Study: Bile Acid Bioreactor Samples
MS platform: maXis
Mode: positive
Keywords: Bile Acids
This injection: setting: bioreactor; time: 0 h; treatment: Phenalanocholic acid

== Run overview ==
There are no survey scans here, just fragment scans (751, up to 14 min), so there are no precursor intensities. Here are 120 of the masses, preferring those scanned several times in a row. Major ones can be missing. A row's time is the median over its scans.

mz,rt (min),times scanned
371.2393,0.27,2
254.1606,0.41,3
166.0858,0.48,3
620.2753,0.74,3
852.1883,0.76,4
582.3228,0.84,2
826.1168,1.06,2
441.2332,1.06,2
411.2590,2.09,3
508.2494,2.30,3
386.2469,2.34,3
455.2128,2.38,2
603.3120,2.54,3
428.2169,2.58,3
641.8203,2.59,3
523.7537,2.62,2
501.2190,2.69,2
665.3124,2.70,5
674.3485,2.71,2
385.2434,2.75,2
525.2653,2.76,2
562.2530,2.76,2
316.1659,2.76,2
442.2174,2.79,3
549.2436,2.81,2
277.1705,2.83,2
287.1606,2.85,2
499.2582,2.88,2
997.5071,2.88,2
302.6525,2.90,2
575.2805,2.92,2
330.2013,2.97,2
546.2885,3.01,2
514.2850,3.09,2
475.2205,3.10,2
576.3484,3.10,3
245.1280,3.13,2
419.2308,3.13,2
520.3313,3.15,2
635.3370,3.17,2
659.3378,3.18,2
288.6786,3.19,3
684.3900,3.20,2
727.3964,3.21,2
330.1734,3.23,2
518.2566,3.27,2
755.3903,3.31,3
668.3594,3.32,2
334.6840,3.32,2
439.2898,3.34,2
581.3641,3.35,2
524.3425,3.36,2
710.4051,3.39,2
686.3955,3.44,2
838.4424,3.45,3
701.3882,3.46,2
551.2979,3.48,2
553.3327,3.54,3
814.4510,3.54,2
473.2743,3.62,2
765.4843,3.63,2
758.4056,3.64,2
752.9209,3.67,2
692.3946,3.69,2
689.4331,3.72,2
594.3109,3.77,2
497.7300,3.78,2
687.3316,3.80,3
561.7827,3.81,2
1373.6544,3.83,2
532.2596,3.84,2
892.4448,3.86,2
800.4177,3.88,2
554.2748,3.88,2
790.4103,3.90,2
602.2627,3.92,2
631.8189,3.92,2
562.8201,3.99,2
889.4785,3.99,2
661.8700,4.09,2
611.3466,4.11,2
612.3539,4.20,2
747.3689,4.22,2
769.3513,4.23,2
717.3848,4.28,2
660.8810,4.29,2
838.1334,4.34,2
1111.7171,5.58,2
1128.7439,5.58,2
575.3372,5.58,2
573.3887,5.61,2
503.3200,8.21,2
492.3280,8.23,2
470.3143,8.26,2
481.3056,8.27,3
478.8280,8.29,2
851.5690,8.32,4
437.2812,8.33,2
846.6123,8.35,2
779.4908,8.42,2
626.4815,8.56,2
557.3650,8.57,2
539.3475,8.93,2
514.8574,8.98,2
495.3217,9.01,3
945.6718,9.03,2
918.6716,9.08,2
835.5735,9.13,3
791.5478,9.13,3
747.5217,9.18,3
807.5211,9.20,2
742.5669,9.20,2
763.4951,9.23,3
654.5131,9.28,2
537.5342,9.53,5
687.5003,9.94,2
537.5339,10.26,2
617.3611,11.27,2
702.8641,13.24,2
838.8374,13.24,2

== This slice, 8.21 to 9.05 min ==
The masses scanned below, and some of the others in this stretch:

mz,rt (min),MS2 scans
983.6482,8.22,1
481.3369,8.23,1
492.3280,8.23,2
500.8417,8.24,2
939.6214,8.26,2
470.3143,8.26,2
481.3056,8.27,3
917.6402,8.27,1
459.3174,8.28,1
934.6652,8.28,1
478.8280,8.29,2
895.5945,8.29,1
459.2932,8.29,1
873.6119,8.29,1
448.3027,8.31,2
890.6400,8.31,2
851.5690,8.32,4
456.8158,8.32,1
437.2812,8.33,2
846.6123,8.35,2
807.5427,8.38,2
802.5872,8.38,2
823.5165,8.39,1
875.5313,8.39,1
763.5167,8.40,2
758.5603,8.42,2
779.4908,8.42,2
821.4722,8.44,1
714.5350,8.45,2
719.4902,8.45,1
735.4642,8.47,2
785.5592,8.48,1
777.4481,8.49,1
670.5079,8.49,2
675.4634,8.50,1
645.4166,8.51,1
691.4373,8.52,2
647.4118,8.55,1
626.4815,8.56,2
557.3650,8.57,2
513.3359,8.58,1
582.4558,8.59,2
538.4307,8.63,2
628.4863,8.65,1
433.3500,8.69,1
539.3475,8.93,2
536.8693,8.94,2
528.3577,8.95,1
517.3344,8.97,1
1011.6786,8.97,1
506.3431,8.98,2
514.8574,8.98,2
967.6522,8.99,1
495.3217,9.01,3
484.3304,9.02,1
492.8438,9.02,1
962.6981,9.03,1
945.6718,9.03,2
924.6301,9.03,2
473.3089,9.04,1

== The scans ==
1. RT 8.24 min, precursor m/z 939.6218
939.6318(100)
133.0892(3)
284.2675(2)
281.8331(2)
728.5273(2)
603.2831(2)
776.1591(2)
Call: Composition C46H92NaO17+; not identified further. This ion alone may not settle the call.

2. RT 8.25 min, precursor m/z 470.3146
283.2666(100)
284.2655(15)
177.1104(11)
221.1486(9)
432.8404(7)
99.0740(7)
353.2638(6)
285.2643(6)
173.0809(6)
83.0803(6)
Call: Ion formula probably C22H48NO7S+.

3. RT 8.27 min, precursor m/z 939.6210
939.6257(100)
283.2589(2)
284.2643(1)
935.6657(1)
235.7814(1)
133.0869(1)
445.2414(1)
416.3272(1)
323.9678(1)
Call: Ion formula probably C50H93NaO12P+. This ion alone may not settle the call.

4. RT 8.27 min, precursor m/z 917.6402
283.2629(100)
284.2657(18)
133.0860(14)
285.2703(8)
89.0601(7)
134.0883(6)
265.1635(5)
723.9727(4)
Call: Ion formula probably C50H94O12P+. This ion alone may not settle the call. Estimated probability 0.61.
Fragment ions:
- 283.2629 C18H35O2+
- 265.1635 C12H25O6+

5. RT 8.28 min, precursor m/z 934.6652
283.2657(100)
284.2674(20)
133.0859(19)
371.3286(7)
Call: [M+NH4]+ of C46H92O17; probably CCCCCCCCCCCCCCCC(=O)OCCOCCOCCOCCOCCOCCOCCOCCOCCOCCOCCOCCOCCOCCOCCO or a near isomer. Estimated probability 0.72.
Fragment ions:
- 371.3286 C26H43O+
- 283.2657 C18H35O2+
- 133.0859 C6H13O3+

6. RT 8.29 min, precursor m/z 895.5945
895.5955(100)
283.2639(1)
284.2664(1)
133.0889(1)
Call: Ion formula probably C44H88NaO16+. A better scan would help confirm this.

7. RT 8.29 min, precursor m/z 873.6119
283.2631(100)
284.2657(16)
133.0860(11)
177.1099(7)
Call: [M+H]+ of C44H88O16; a weak lead is CCCCCCCCCCCCCCCC(=O)OCCOCCOCCOCCOCCOCCOCCOCCOCCOCCOCCOCCOCCOCCO or something close to it. Estimated probability 0.61.
Fragment ions:
- 283.2631 C18H35O2+
- 177.1099 C8H17O4+
- 133.0860 C6H13O3+

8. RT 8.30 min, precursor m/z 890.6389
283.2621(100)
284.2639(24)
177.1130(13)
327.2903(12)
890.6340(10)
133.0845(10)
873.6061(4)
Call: Appears at about the same time as scan 7, and together they fit one molecule, C44H88O16, as [M+H]+ there and [M+NH4]+ here. [M+NH4]+ of C44H88O16; a weak lead is CCCCCCCCCCCCCCCC(=O)OCCOCCOCCOCCOCCOCCOCCOCCOCCOCCOCCOCCOCCOCCO or something close to it. Estimated probability 0.65.
Fragment ions:
- 890.6340 C44H92NO16+ (precursor)
- 873.6061 C44H89O16+ loss of NH3
- 327.2903 C20H39O3+
- 283.2621 C18H35O2+
- 177.1130 C8H17O4+
- 133.0845 C6H13O3+

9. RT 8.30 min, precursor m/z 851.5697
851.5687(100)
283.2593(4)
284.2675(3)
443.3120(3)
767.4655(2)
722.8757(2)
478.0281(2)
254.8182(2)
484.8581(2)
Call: [M+Na]+ of C42H84O15; a weak lead is CCCCCCCCCCCCCCCC(=O)OCCOCCOCCOCCOCCOCCOCCOCCOCCOCCOCCOCCOCCO or something close to it. This ion alone may not settle the call. Estimated probability 0.69.
Fragment ions:
- 851.5687 C42H84NaO15+ (precursor)
- 767.4655 C36H72NaO15+ loss of C6H12
- 283.2593 C18H35O2+

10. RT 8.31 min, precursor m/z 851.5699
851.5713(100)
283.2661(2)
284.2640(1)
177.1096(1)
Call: Ion formula probably C42H84NaO15+. This ion alone may not settle the call.

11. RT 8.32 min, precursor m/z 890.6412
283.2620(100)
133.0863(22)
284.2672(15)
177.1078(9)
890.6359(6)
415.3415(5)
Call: Elutes with scan 7, and the two masses fit one molecule, C44H88O16, as [M+H]+ there and [M+NH4]+ here. [M+NH4]+ of C44H88O16; probably CCCCCCCCCCCCCCCC(=O)OCCOCCOCCOCCOCCOCCOCCOCCOCCOCCOCCOCCOCCOCCO or a near isomer. Estimated probability 0.72.
Fragment ions:
- 890.6359 C44H92NO16+ (precursor)
- 415.3415 C24H47O5+
- 283.2620 C18H35O2+
- 133.0863 C6H13O3+

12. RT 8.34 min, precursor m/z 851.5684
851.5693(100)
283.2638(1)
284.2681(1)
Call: [M+Na]+ of C42H84O15; a weak lead is CCCCCCCCCCCCCCCC(=O)OCCOCCOCCOCCOCCOCCOCCOCCOCCOCCOCCOCCOCCO or something close to it. This ion alone may not settle the call. Estimated probability 0.69.
Fragment ions:
- 851.5693 C42H84NaO15+ (precursor)
- 283.2638 C18H35O2+

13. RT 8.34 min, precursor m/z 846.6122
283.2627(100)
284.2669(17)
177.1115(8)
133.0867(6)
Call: Appears at about the same time as scan 9, and together they fit one molecule, C42H84O15, as [M+Na]+ there and [M+NH4]+ here. [M+NH4]+ of C42H84O15; probably CCCCCCCCCCCCCCCC(=O)OCCOCCOCCOCCOCCOCCOCCOCCOCCOCCOCCOCCOCCO or a near isomer. Estimated probability 0.72.
Fragment ions:
- 283.2627 C18H35O2+
- 177.1115 C8H17O4+
- 133.0867 C6H13O3+

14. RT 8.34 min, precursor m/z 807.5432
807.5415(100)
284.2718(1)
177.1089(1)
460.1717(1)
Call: Ion formula probably C40H80NaO14+. This ion alone may not settle the call.

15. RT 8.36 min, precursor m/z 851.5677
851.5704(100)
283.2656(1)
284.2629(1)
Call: Appears at about the same time as scan 13, and the two masses fit one molecule, C42H84O15, as [M+NH4]+ there and [M+Na]+ here. [M+Na]+ of C42H84O15; a weak lead is CCCCCCCCCCCCCCCC(=O)OCCOCCOCCOCCOCCOCCOCCOCCOCCOCCOCCOCCOCCO or something close to it. This ion alone may not settle the call. Estimated probability 0.69.
Fragment ions:
- 851.5704 C42H84NaO15+ (precursor)
- 283.2656 C18H35O2+

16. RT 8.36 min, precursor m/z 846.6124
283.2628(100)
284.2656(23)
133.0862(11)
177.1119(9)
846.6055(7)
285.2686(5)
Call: Appears at about the same time as scan 9, and the two masses fit one molecule, C42H84O15, as [M+Na]+ there and [M+NH4]+ here. [M+NH4]+ of C42H84O15; probably CCCCCCCCCCCCCCCC(=O)OCCOCCOCCOCCOCCOCCOCCOCCOCCOCCOCCOCCOCCO or a near isomer. Estimated probability 0.72. Class: Fatty Acyls.
Fragment ions:
- 846.6055 C42H88NO15+ (precursor)
- 283.2628 C18H35O2+
- 177.1119 C8H17O4+
- 133.0862 C6H13O3+

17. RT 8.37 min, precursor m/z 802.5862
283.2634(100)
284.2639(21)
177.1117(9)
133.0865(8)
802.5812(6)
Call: [M+NH4]+ of C40H80O14; probably CCCCCCCCCCCCCCCC(=O)OCCOCCOCCOCCOCCOCCOCCOCCOCCOCCOCCOCCO or a near isomer. Estimated probability 0.71. Class: Fatty Acyls.
Fragment ions:
- 802.5812 C40H84NO14+ (precursor)
- 283.2634 C18H35O2+
- 177.1117 C8H17O4+
- 133.0865 C6H13O3+

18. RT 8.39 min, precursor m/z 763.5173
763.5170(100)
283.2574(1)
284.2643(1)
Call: Ion formula probably C38H76NaO13+. A better scan would help confirm this.

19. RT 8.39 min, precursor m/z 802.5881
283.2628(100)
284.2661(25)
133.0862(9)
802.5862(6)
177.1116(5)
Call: [M+NH4]+ of C40H80O14; probably CCCCCCCCCCCCCCCC(=O)OCCOCCOCCOCCOCCOCCOCCOCCOCCOCCOCCOCCO or a near isomer. Estimated probability 0.71. Class: Fatty Acyls.
Fragment ions:
- 802.5862 C40H84NO14+ (precursor)
- 283.2628 C18H35O2+
- 177.1116 C8H17O4+
- 133.0862 C6H13O3+

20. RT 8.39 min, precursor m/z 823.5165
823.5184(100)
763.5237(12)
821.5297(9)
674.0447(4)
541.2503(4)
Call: Appears at about the same time as scan 17, and the two masses fit one molecule, C40H80O14, as [M+NH4]+ there and [M+K]+ here. So this ion is probably C40H80KO14+.

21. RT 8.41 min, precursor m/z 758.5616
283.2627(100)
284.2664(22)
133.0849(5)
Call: [M+NH4]+ of C38H76O13; probably CCCCCCCCCCCCCCCC(=O)OCCOCCOCCOCCOCCOCCOCCOCCOCCOCCOCCO or a near isomer. Estimated probability 0.72. Class: Fatty Acyls.
Fragment ions:
- 283.2627 C18H35O2+
- 133.0849 C6H13O3+

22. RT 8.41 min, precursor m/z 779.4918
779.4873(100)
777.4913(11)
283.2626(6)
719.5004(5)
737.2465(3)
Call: Appears at about the same time as scan 21, and the two masses fit one molecule, C38H76O13, as [M+NH4]+ there and [M+K]+ here. The ion is then C38H76KO13+.

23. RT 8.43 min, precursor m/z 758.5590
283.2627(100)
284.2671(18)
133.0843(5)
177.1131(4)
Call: [M+NH4]+ of C38H76O13; probably CCCCCCCCCCCCCCCC(=O)OCCOCCOCCOCCOCCOCCOCCOCCOCCOCCOCCO or a near isomer. Estimated probability 0.72. Class: Fatty Acyls.
Fragment ions:
- 283.2627 C18H35O2+
- 177.1131 C8H17O4+
- 133.0843 C6H13O3+

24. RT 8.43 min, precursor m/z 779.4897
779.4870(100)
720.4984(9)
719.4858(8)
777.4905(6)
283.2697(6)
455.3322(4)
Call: Comes out with scan 21, and together they fit one molecule, C38H76O13, as [M+NH4]+ there and [M+K]+ here. So this ion is probably C38H76KO13+.

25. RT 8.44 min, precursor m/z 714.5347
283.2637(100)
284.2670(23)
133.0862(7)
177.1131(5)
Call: [M+NH4]+ of C36H72O12; probably CCCCCCCCCCCCCCCC(=O)OCCOCCOCCOCCOCCOCCOCCOCCOCCOCCO or a near isomer. Estimated probability 0.74. Class: Fatty Acyls.
Fragment ions:
- 283.2637 C18H35O2+
- 177.1131 C8H17O4+
- 133.0862 C6H13O3+

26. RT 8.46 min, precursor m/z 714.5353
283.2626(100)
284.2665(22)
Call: [M+NH4]+ of C36H72O12; probably CCCCCCCCCCCCCCCC(=O)OCCOCCOCCOCCOCCOCCOCCOCCOCCOCCO or a near isomer. Estimated probability 0.74. Class: Fatty Acyls.
Fragment ions:
- 283.2626 C18H35O2+

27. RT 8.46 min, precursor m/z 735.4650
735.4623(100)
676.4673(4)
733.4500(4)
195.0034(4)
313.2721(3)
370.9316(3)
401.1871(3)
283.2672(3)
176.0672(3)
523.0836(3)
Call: Comes out with scan 25, and together they fit one molecule, C36H72O12, as [M+NH4]+ there and [M+K]+ here. That would make the ion C36H72KO12+.

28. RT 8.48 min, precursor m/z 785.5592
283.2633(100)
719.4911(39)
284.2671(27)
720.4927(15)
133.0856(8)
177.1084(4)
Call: [M+H]+ of C40H80O14; a weak lead is CCCCCCCCCCCCCCCC(=O)OCCOCCOCCOCCOCCOCCOCCOCCOCCOCCOCCOCCO or something close to it. Estimated probability 0.63.
Fragment ions:
- 719.4911 C38H71O12+
- 283.2633 C18H35O2+
- 133.0856 C6H13O3+

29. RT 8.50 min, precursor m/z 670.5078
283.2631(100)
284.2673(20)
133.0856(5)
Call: [M+NH4]+ of C34H68O11; probably CCCCCCCCCCCCCCCC(=O)OCCOCCOCCOCCOCCOCCOCCOCCOCCO or a near isomer. Estimated probability 0.71. Class: Fatty Acyls.
Fragment ions:
- 283.2631 C18H35O2+
- 133.0856 C6H13O3+

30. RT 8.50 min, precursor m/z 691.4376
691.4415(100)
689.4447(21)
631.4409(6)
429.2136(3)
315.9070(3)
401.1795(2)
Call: Appears at about the same time as scan 29, and the two masses fit one molecule, C34H68O11, as [M+NH4]+ there and [M+K]+ here. That would make the ion C34H68KO11+.

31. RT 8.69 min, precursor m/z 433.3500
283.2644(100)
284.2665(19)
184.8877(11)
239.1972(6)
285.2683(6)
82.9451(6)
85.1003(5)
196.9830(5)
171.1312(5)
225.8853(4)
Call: [M+H]+ of C24H48O6; probably 2-[2-[2-(2-hydroxyethoxy)ethoxy]ethoxy]ethyl hexadecanoate, CCCCCCCCCCCCCCCC(=O)OCCOCCOCCOCCO or a near isomer. Estimated probability 0.78. Class: Fatty Acyls.
Fragment ions:
- 283.2644 C18H35O2+
- 85.1003 C6H13+

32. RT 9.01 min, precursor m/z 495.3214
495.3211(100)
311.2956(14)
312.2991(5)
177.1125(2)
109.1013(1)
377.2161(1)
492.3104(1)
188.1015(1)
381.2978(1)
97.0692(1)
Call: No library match. Tentative formulas, best first: C30H43N2O4+, score 0.10.

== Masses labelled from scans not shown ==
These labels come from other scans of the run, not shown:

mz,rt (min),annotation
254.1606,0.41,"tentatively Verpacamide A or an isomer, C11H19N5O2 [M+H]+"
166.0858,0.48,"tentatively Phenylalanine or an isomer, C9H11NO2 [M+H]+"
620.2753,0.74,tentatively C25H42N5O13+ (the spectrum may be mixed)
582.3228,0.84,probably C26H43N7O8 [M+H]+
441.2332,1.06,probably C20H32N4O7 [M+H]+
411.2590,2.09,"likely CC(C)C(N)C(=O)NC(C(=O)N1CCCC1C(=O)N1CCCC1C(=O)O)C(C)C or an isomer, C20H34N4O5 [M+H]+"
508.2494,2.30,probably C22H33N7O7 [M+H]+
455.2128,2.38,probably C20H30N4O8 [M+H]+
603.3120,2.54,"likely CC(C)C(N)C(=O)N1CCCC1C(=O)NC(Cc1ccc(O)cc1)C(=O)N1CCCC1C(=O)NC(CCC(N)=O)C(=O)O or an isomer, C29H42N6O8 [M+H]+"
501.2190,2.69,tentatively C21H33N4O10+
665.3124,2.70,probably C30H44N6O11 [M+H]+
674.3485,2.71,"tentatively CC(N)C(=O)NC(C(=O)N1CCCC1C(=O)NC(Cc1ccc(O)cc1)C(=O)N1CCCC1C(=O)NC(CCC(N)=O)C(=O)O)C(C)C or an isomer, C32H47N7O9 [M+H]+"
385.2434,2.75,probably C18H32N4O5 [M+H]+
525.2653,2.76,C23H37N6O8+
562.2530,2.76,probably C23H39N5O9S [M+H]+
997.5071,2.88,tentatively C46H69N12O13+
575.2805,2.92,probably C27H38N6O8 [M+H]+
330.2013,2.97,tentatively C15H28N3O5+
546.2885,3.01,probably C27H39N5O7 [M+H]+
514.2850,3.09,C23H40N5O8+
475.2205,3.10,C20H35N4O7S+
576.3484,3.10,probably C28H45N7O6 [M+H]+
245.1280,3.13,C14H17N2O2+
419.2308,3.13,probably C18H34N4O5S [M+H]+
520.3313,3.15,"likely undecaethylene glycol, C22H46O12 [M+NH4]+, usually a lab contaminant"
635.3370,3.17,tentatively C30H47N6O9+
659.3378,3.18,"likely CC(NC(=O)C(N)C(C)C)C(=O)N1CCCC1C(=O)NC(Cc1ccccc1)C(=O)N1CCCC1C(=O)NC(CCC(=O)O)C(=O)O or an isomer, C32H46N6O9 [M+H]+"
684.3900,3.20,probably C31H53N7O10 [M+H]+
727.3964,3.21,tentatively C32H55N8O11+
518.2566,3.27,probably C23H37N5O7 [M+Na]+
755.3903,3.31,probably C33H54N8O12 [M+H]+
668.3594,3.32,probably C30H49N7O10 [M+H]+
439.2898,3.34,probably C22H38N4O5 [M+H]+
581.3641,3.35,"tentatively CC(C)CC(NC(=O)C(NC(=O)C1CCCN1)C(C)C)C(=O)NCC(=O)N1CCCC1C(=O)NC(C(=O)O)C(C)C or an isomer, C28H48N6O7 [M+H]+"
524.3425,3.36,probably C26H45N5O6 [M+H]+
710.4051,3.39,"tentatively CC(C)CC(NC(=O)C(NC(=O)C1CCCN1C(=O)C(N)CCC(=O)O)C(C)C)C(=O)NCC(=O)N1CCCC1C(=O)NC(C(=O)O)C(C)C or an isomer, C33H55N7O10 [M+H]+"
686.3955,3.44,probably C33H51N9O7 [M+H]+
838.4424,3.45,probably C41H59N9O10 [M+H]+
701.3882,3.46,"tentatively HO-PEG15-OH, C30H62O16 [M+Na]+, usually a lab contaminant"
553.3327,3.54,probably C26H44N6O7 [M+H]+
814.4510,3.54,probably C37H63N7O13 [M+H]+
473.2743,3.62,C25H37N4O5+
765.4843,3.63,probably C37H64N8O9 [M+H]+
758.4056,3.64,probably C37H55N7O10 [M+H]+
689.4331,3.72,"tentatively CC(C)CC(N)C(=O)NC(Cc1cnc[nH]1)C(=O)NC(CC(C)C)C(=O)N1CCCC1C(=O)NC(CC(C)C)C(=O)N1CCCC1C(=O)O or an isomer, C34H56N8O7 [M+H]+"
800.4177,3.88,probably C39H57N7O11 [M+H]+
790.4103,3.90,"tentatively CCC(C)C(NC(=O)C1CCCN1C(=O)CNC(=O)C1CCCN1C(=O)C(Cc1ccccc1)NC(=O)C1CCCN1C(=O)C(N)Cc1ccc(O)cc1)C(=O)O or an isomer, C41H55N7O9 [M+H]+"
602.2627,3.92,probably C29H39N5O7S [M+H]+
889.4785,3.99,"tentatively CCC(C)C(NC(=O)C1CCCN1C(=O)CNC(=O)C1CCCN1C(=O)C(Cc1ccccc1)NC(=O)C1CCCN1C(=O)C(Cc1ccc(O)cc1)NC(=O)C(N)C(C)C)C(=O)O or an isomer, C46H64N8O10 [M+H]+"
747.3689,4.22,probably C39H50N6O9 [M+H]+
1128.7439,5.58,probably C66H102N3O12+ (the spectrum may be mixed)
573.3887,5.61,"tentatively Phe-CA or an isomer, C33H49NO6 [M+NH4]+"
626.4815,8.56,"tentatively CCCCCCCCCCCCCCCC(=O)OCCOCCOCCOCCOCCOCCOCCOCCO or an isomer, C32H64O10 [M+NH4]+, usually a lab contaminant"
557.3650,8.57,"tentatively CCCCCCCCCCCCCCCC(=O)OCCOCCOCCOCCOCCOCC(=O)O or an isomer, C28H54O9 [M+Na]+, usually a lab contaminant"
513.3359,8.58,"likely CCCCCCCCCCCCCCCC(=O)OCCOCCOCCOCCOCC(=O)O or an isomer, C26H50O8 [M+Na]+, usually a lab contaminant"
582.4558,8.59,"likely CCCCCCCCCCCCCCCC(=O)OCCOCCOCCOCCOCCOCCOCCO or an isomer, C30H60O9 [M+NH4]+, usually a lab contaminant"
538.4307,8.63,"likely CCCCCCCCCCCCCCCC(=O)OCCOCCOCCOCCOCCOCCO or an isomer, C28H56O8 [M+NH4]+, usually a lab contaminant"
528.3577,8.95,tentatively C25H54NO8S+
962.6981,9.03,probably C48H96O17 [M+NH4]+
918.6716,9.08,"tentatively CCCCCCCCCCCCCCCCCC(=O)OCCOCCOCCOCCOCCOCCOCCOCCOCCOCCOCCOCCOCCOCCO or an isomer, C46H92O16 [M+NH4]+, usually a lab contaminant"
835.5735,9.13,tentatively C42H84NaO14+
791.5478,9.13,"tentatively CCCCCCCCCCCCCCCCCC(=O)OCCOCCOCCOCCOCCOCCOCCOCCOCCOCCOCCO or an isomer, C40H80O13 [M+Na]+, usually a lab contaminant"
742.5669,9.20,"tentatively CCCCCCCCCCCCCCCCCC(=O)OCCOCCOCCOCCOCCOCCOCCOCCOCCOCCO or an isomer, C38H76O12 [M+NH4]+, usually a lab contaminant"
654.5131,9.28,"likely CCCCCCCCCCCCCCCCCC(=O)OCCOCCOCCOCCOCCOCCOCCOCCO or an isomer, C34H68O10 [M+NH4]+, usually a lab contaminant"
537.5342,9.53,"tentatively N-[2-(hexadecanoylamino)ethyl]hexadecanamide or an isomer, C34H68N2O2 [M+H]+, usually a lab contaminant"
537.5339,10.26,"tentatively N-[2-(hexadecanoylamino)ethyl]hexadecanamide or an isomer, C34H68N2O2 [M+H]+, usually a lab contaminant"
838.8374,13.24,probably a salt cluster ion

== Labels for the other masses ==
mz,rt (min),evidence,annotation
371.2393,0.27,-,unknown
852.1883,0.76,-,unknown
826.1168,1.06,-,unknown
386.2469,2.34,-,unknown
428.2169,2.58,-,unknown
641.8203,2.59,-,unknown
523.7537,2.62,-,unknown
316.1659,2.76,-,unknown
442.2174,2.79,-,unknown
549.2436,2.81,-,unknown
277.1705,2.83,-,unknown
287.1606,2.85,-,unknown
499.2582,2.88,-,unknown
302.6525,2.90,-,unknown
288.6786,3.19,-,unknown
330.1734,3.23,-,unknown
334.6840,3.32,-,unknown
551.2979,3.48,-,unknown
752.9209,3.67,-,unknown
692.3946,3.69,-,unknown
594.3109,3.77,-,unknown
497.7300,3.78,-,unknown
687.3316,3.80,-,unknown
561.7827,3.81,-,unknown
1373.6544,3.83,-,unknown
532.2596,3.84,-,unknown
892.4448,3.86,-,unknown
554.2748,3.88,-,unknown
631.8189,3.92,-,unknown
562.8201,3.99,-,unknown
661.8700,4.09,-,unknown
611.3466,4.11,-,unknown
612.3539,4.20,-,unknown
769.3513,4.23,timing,probably [M+Na]+ of the molecule that gives 747.3689 (C39H50N6O9)
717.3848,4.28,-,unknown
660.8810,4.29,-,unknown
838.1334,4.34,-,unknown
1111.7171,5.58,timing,probably [2M+H]+ of the molecule that gives 573.3887 (tentatively Phe-CA or an isomer)
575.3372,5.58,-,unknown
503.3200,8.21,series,"likely a PEG-type polymer or detergent, one of a series 44.026 Da apart in neutral mass"
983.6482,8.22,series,"likely a PEG-type polymer or detergent, one of a series 44.026 Da apart in neutral mass"
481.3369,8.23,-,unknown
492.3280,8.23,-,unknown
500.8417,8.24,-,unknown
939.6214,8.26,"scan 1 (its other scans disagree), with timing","probably [M+Na]+ of the molecule that gives 934.6652 (C46H92O17), usually a lab contaminant"
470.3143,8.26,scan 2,tentatively C22H48NO7S+
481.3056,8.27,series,"likely a PEG-type polymer or detergent, one of a series 44.026 Da apart in neutral mass"
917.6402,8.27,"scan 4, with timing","tentatively C50H94O12P+, though it may just be [M+H]+ of the molecule that gives 934.6652 (C46H92O17), usually a lab contaminant"
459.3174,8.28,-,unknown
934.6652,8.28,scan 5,"likely CCCCCCCCCCCCCCCC(=O)OCCOCCOCCOCCOCCOCCOCCOCCOCCOCCOCCOCCOCCOCCOCCO or an isomer, C46H92O17 [M+NH4]+, usually a lab contaminant"
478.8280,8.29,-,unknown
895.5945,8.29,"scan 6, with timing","probably [M+Na]+ of the molecule that gives 890.6400 (C44H88O16), usually a lab contaminant"
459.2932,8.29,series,"likely a PEG-type polymer or detergent, one of a series 44.026 Da apart in neutral mass"
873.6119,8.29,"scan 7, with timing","probably [M+H]+ of the molecule that gives 890.6400 (C44H88O16), usually a lab contaminant"
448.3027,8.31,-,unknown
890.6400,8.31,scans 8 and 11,"likely CCCCCCCCCCCCCCCC(=O)OCCOCCOCCOCCOCCOCCOCCOCCOCCOCCOCCOCCOCCOCCO or an isomer, C44H88O16 [M+NH4]+, usually a lab contaminant"
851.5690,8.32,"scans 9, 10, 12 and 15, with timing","probably [M+Na]+ of the molecule that gives 846.6123 (C42H84O15), usually a lab contaminant"
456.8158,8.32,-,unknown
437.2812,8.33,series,"likely a PEG-type polymer or detergent, one of a series 44.026 Da apart in neutral mass"
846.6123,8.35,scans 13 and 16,"likely CCCCCCCCCCCCCCCC(=O)OCCOCCOCCOCCOCCOCCOCCOCCOCCOCCOCCOCCOCCO or an isomer, C42H84O15 [M+NH4]+, usually a lab contaminant"
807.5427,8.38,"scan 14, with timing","probably [M+Na]+ of the molecule that gives 802.5872 (C40H80O14), usually a lab contaminant"
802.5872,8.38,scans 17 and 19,"likely CCCCCCCCCCCCCCCC(=O)OCCOCCOCCOCCOCCOCCOCCOCCOCCOCCOCCOCCO or an isomer, C40H80O14 [M+NH4]+, usually a lab contaminant"
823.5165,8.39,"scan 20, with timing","probably [M+K]+ of the molecule that gives 802.5872 (C40H80O14), usually a lab contaminant"
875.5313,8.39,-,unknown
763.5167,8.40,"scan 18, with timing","probably [M+Na]+ of the molecule that gives 758.5603 (C38H76O13), usually a lab contaminant"
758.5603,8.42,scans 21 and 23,"likely CCCCCCCCCCCCCCCC(=O)OCCOCCOCCOCCOCCOCCOCCOCCOCCOCCOCCO or an isomer, C38H76O13 [M+NH4]+, usually a lab contaminant"
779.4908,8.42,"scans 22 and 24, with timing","probably [M+K]+ of the molecule that gives 758.5603 (C38H76O13), usually a lab contaminant"
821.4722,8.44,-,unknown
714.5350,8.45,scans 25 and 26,"likely CCCCCCCCCCCCCCCC(=O)OCCOCCOCCOCCOCCOCCOCCOCCOCCOCCO or an isomer, C36H72O12 [M+NH4]+, usually a lab contaminant"
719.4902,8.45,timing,"probably [M+Na]+ of the molecule that gives 714.5350 (C36H72O12), usually a lab contaminant"
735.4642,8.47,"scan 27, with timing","probably [M+K]+ of the molecule that gives 714.5350 (C36H72O12), usually a lab contaminant"
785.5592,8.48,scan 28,"tentatively CCCCCCCCCCCCCCCC(=O)OCCOCCOCCOCCOCCOCCOCCOCCOCCOCCOCCOCCO or an isomer, C40H80O14 [M+H]+, usually a lab contaminant"
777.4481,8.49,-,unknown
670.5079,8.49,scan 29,"likely CCCCCCCCCCCCCCCC(=O)OCCOCCOCCOCCOCCOCCOCCOCCOCCO or an isomer, C34H68O11 [M+NH4]+, usually a lab contaminant"
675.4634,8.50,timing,"probably [M+Na]+ of the molecule that gives 670.5079 (C34H68O11), usually a lab contaminant"
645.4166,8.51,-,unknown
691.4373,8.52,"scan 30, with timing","probably [M+K]+ of the molecule that gives 670.5079 (C34H68O11), usually a lab contaminant"
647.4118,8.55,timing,"probably [M+K]+ of the molecule that gives 626.4815 (C32H64O10), usually a lab contaminant"
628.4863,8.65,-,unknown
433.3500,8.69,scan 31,"likely 2-[2-[2-(2-hydroxyethoxy)ethoxy]ethoxy]ethyl hexadecanoate or an isomer, C24H48O6 [M+H]+, usually a lab contaminant"
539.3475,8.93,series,"likely a PEG-type polymer or detergent, one of a series 44.026 Da apart in neutral mass"
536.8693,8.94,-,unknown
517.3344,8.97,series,"likely a PEG-type polymer or detergent, one of a series 44.026 Da apart in neutral mass"
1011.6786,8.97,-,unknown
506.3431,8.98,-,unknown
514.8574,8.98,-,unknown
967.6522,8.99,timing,probably [M+Na]+ of the molecule that gives 962.6981 (C48H96O17)
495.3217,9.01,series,"likely a PEG-type polymer or detergent, one of a series 44.026 Da apart in neutral mass"
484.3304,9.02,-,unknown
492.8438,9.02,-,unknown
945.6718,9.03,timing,probably [M+H]+ of the molecule that gives 962.6981 (C48H96O17)
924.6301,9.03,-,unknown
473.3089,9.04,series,"likely a PEG-type polymer or detergent, one of a series 44.026 Da apart in neutral mass"
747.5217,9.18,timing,"probably [M+Na]+ of the molecule that gives 742.5669 (C38H76O12), usually a lab contaminant"
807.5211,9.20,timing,"probably [M+K]+ of the molecule that gives 791.5478 (C40H80O13), usually a lab contaminant"
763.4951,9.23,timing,"probably [M+K]+ of the molecule that gives 742.5669 (C38H76O12), usually a lab contaminant"
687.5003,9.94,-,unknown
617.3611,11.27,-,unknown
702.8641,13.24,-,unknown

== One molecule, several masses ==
- At 4.22 min, 2 masses probably come from one molecule, C39H50N6O9: 747.3689 [M+H]+ and 769.3513 [M+Na]+.
- At 5.61 min, 2 masses probably come from one molecule, tentatively Phe-CA or an isomer (C33H49NO6): 573.3887 [M+NH4]+ and 1111.7171 [2M+H]+.
- At 8.28 min, 2 masses probably come from one molecule, likely CCCCCCCCCCCCCCCC(=O)OCCOCCOCCOCCOCCOCCOCCOCCOCCOCCOCCOCCOCCOCCOCCO or an isomer (C46H92O17), usually a lab contaminant: 934.6652 [M+NH4]+ and 939.6214 [M+Na]+.
- At 8.31 min, 3 masses probably come from one molecule, likely CCCCCCCCCCCCCCCC(=O)OCCOCCOCCOCCOCCOCCOCCOCCOCCOCCOCCOCCOCCOCCO or an isomer (C44H88O16), usually a lab contaminant: 890.6400 [M+NH4]+, 873.6119 [M+H]+ and 895.5945 [M+Na]+.
- At 8.35 min, 2 masses probably come from one molecule, likely CCCCCCCCCCCCCCCC(=O)OCCOCCOCCOCCOCCOCCOCCOCCOCCOCCOCCOCCOCCO or an isomer (C42H84O15), usually a lab contaminant: 846.6123 [M+NH4]+ and 851.5690 [M+Na]+.
- At 8.38 min, 3 masses probably come from one molecule, likely CCCCCCCCCCCCCCCC(=O)OCCOCCOCCOCCOCCOCCOCCOCCOCCOCCOCCOCCO or an isomer (C40H80O14), usually a lab contaminant: 802.5872 [M+NH4]+, 807.5427 [M+Na]+ and 823.5165 [M+K]+.
- At 8.42 min, 3 masses probably come from one molecule, likely CCCCCCCCCCCCCCCC(=O)OCCOCCOCCOCCOCCOCCOCCOCCOCCOCCOCCO or an isomer (C38H76O13), usually a lab contaminant: 758.5603 [M+NH4]+, 763.5167 [M+Na]+ and 779.4908 [M+K]+.
- At 8.45 min, 3 masses probably come from one molecule, likely CCCCCCCCCCCCCCCC(=O)OCCOCCOCCOCCOCCOCCOCCOCCOCCOCCO or an isomer (C36H72O12), usually a lab contaminant: 714.5350 [M+NH4]+, 719.4902 [M+Na]+ and 735.4642 [M+K]+.
- At 8.49 min, 3 masses probably come from one molecule, likely CCCCCCCCCCCCCCCC(=O)OCCOCCOCCOCCOCCOCCOCCOCCOCCO or an isomer (C34H68O11), usually a lab contaminant: 670.5079 [M+NH4]+, 675.4634 [M+Na]+ and 691.4373 [M+K]+.
- At 8.56 min, 2 masses probably come from one molecule, tentatively CCCCCCCCCCCCCCCC(=O)OCCOCCOCCOCCOCCOCCOCCOCCO or an isomer (C32H64O10), usually a lab contaminant: 626.4815 [M+NH4]+ and 647.4118 [M+K]+.
- At 9.03 min, 3 masses probably come from one molecule, C48H96O17: 962.6981 [M+NH4]+, 945.6718 [M+H]+ and 967.6522 [M+Na]+.
- At 9.13 min, 2 masses probably come from one molecule, tentatively CCCCCCCCCCCCCCCCCC(=O)OCCOCCOCCOCCOCCOCCOCCOCCOCCOCCOCCO or an isomer (C40H80O13), usually a lab contaminant: 791.5478 [M+Na]+ and 807.5211 [M+K]+.
- At 9.20 min, 3 masses probably come from one molecule, tentatively CCCCCCCCCCCCCCCCCC(=O)OCCOCCOCCOCCOCCOCCOCCOCCOCCOCCO or an isomer (C38H76O12), usually a lab contaminant: 742.5669 [M+NH4]+, 747.5217 [M+Na]+ and 763.4951 [M+K]+.